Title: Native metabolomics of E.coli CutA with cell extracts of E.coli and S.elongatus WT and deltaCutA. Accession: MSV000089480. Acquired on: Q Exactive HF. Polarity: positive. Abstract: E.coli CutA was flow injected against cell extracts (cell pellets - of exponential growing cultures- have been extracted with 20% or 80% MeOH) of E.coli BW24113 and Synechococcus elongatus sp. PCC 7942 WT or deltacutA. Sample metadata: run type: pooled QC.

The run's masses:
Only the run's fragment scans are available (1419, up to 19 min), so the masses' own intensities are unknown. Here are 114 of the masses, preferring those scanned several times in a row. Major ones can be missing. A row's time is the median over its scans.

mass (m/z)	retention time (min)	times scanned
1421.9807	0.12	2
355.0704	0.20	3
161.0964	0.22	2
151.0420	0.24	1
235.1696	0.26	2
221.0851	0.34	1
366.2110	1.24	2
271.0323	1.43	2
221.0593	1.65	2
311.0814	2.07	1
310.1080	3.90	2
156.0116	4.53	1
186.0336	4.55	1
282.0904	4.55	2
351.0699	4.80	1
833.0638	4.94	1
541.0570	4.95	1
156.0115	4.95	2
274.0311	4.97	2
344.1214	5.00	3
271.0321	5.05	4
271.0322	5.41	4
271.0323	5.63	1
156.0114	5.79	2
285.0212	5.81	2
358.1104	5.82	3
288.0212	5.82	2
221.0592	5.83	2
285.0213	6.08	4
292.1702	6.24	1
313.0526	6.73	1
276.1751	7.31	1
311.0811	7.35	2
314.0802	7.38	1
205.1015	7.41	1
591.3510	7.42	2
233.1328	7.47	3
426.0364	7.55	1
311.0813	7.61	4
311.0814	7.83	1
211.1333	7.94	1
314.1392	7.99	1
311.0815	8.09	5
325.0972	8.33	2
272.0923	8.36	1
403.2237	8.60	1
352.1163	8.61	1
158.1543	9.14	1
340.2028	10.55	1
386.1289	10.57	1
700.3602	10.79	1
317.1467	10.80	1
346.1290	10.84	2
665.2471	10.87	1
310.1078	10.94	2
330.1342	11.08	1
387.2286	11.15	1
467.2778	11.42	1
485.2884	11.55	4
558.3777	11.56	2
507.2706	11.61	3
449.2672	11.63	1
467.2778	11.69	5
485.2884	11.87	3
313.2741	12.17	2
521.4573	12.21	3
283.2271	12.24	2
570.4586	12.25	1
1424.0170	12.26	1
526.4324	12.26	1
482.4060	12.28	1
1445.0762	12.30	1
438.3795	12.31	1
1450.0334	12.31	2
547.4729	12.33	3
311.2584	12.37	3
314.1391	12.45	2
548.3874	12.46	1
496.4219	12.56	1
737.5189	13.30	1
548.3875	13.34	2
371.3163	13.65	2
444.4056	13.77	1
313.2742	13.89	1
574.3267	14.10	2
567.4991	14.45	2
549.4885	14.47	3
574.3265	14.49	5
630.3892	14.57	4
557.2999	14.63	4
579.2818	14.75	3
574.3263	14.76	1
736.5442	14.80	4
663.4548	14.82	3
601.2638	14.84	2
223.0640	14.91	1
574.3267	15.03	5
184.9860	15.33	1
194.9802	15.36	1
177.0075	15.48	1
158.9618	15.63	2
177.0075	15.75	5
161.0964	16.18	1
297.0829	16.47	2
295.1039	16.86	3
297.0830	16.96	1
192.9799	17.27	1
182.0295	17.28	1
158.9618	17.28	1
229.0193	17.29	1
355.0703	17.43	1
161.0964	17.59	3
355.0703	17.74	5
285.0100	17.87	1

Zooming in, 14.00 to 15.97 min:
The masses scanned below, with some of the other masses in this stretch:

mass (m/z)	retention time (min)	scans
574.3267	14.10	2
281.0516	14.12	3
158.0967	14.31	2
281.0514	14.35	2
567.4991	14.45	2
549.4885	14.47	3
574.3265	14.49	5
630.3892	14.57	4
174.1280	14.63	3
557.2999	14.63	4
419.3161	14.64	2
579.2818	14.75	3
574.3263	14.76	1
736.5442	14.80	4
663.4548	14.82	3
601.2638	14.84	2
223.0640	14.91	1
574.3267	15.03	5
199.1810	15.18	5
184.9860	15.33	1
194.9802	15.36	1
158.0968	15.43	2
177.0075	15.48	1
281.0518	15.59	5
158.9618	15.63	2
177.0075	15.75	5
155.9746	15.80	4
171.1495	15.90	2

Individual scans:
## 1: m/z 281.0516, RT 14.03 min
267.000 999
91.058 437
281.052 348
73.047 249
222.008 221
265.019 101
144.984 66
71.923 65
Reads as siloxane background ion. Estimated probability 0.95.

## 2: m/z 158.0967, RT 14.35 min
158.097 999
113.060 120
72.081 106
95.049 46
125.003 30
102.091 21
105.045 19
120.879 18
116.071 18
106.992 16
Tentative composition C11H12N+. May be an in-source fragment.

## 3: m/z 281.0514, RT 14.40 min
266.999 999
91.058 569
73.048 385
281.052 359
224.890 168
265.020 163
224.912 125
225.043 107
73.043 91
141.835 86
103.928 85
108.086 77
Reads as siloxane background ion. Estimated probability 0.95.

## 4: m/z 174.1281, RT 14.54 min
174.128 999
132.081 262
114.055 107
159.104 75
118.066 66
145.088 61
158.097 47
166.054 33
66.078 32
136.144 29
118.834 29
Tentatively 2,2,4-Trimethyl-1,2-dihydroquinoline, CC1=CC(C)(C)Nc2ccccc21 (C12H15N, [M+H]+). Estimated probability 0.63.
Peak formulas, by exact mass:
174.128 = C12H16N+ precursor
159.104 = C11H13N+•
158.097 = C11H12N+ loss of CH4
145.088 = C10H11N+•
132.081 = C9H10N+ loss of C3H6
118.066 = C8H8N+ loss of C4H8
Chance of each structure for C12H15N [M+H]+:
2,2,4-Trimethyl-1,2-dihydroquinoline, CC1=CC(C)(C)Nc2ccccc21 (0.63)
other (0.37)

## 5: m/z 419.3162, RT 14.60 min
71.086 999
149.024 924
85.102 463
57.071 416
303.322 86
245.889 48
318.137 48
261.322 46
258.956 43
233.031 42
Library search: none. Candidate ion formulas, none certain: C26H43O4+ 0.85. Top candidate: [M+H]+ of C26H42O4. If C26H43O4+: fragment formulas: 149.024 C8H5O3+, 85.102 C6H13+, 71.086 C5H11+, 57.071 C4H9+.

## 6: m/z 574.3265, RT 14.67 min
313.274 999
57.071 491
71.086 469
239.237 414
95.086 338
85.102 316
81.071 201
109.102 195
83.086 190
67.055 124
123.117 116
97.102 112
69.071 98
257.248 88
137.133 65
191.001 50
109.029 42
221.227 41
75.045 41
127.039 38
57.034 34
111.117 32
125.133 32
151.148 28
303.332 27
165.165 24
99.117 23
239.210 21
A weak lead: SQMG 16:0, C25H48O11S, [M+NH4]+. Estimated probability 0.68.
Peak formulas, by exact mass:
313.274 = C19H37O3+
257.248 = C16H33O2+
239.237 = C16H31O+
221.227 = C16H29+
191.001 = C6H7O5S+
137.133 = C10H17+
123.117 = C9H15+
109.102 = C8H13+
109.029 = C6H5O2+
97.102 = C7H13+
95.086 = C7H11+
85.102 = C6H13+
83.086 = C6H11+
81.071 = C6H9+
75.045 = C3H7O2+
71.086 = C5H11+
69.071 = C5H9+
67.055 = C5H7+
57.071 = C4H9+

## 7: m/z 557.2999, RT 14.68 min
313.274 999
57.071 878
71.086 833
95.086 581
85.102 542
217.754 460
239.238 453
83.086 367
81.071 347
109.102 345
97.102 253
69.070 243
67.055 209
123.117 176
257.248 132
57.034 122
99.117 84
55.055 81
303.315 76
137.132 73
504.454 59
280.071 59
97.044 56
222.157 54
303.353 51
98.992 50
Likely the lipid SQMG 16:0 (C25H48O11S, [M+H]+). Estimated probability 0.72.
Peak formulas, by exact mass:
313.274 = C19H37O3+
257.248 = C16H33O2+
239.238 = C16H31O+
137.132 = C10H17+
123.117 = C9H15+
109.102 = C8H13+
99.117 = C7H15+
97.102 = C7H13+
95.086 = C7H11+
85.102 = C6H13+
83.086 = C6H11+
81.071 = C6H9+
71.086 = C5H11+
69.070 = C5H9+
67.055 = C5H7+
57.071 = C4H9+
57.034 = C3H5O+
55.055 = C4H7+

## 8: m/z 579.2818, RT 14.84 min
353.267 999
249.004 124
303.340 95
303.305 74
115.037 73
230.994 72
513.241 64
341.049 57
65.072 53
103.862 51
Likely the lipid SQMG 16:0 (C25H48O11S, [M+Na]+). Estimated probability 0.85.
Peak formulas, by exact mass:
353.267 = C19H38NaO4+
303.305 = C22H39+
115.037 = C3H8NaO3+

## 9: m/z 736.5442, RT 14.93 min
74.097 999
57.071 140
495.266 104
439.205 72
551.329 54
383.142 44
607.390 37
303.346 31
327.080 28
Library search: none. Candidate ion formulas, none certain: C46H75NO4P+ 0.25. Small ions: 74.097 C4H12N+.

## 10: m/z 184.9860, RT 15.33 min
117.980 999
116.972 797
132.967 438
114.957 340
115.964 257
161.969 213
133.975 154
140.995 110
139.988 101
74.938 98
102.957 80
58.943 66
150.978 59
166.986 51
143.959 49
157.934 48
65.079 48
Reads as inorganic or metal-containing ion. Estimated probability 0.80.

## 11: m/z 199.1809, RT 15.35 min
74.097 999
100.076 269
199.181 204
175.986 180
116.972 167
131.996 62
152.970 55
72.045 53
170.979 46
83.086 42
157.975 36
C11H23N2O+; most likely C11H22N2O as [M+H]+. No structure assigned. Estimated probability 0.89. Class: Organic carbonic acids and derivatives. A better scan would help confirm this.
Peak formulas, by exact mass:
199.181 = C11H23N2O+ precursor
100.076 = C5H10NO+ loss of C6H13N
83.086 = C6H11+
74.097 = C4H12N+
72.045 = C3H6NO+
Chance of each structure for C11H22N2O [M+H]+:
3-cyclohexyl-1,1-diethylurea, CCN(CC)C(=O)NC1CCCCC1 (0.18)
other (0.82)

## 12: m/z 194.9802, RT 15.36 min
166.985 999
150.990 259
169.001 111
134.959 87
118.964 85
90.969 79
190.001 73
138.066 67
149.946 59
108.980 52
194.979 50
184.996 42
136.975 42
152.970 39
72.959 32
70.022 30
Reads as inorganic or metal-containing ion. Estimated probability 0.80.

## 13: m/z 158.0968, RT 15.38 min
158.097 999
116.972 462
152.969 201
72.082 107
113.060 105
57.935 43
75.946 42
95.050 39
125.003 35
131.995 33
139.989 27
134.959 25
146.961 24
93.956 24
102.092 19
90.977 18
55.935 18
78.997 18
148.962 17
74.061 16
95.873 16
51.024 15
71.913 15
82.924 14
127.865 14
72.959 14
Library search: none. No confident formula.

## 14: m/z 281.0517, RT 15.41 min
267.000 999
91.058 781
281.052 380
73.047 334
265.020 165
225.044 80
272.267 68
Reads as siloxane background ion. Estimated probability 0.95.

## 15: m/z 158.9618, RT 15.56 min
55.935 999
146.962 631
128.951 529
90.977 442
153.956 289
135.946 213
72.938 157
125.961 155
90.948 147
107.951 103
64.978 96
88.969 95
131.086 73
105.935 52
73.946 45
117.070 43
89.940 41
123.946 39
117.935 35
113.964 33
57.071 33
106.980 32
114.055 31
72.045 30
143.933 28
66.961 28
Reads as salt cluster ion. Estimated probability 0.80.

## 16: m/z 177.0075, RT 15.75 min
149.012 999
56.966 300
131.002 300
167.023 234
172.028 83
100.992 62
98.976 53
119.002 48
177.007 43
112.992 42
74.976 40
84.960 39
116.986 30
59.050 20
Likely calcium adduct ion: CaC4H9O5+. Estimated probability 0.97.

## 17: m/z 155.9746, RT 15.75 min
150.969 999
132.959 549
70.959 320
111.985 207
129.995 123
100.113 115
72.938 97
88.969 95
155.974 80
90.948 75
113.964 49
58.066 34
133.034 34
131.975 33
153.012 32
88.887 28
Reads as inorganic or metal-containing ion. Estimated probability 0.80.

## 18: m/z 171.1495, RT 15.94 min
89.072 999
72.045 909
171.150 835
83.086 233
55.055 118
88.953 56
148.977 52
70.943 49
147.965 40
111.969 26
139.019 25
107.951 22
C9H19N2O+; most likely C9H18N2O as [M+H]+. No structure assigned. Estimated probability 0.89.
Peak formulas, by exact mass:
171.150 = C9H19N2O+ precursor
89.072 = C3H9N2O+ loss of C6H10
83.086 = C6H11+ loss of C3H8N2O
72.045 = C3H6NO+ loss of C6H13N
55.055 = C4H7+
Chance of each structure for C9H18N2O [M+H]+:
3-Cyclohexyl-1,1-dimethylurea, CN(C)C(=O)NC1CCCCC1 (0.28)
other (0.72)

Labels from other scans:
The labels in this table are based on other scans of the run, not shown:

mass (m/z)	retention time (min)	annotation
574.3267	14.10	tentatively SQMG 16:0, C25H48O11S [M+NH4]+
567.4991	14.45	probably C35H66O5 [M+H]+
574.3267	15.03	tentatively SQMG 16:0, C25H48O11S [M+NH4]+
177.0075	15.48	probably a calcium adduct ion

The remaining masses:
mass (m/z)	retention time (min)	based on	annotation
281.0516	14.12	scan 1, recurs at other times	probably a siloxane background ion (perhaps background, or a peak's tail)
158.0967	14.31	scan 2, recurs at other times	tentatively C11H12N+ (perhaps background, or a peak's tail)
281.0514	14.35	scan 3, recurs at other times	probably a siloxane background ion (perhaps background, or a peak's tail)
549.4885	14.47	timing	probably [M+H-H2O]+ of the molecule that gives 567.4991 (C35H66O5)
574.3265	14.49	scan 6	tentatively SQMG 16:0, C25H48O11S [M+NH4]+
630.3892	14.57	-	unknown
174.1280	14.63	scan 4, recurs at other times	tentatively 2,2,4-Trimethyl-1,2-dihydroquinoline, C12H15N [M+H]+, usually a lab contaminant (perhaps background, or a peak's tail)
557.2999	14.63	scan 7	likely SQMG 16:0, C25H48O11S [M+H]+
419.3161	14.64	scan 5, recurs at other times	unknown (perhaps background, or a peak's tail)
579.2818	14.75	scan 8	likely SQMG 16:0, C25H48O11S [M+Na]+
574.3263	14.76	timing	probably [M+NH4]+ of the molecule that gives 579.2818 (likely SQMG 16:0)
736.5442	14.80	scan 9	unknown
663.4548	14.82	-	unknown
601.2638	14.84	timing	probably [M+2Na-H]+ of the molecule that gives 579.2818 (likely SQMG 16:0)
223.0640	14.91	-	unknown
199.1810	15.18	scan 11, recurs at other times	probably C11H22N2O [M+H]+ (perhaps background, or a peak's tail)
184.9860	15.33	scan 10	probably an inorganic or metal-containing ion
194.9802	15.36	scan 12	probably an inorganic or metal-containing ion
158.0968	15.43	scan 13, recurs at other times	unknown (perhaps background, or a peak's tail)
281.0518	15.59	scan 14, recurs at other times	probably a siloxane background ion (perhaps background, or a peak's tail)
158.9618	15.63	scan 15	probably a salt cluster ion
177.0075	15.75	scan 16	probably a calcium adduct ion
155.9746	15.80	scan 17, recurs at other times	probably an inorganic or metal-containing ion (perhaps background, or a peak's tail)
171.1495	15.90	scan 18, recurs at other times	probably C9H18N2O [M+H]+ (perhaps background, or a peak's tail)

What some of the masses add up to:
- At 14.45 min, 2 masses probably come from one molecule, C35H66O5: 567.4991 [M+H]+ and 549.4885 [M+H-H2O]+.
- At 14.75 min, 3 masses probably come from one molecule, likely SQMG 16:0 (C25H48O11S): 579.2818 [M+Na]+, 574.3263 [M+NH4]+ and 601.2638 [M+2Na-H]+.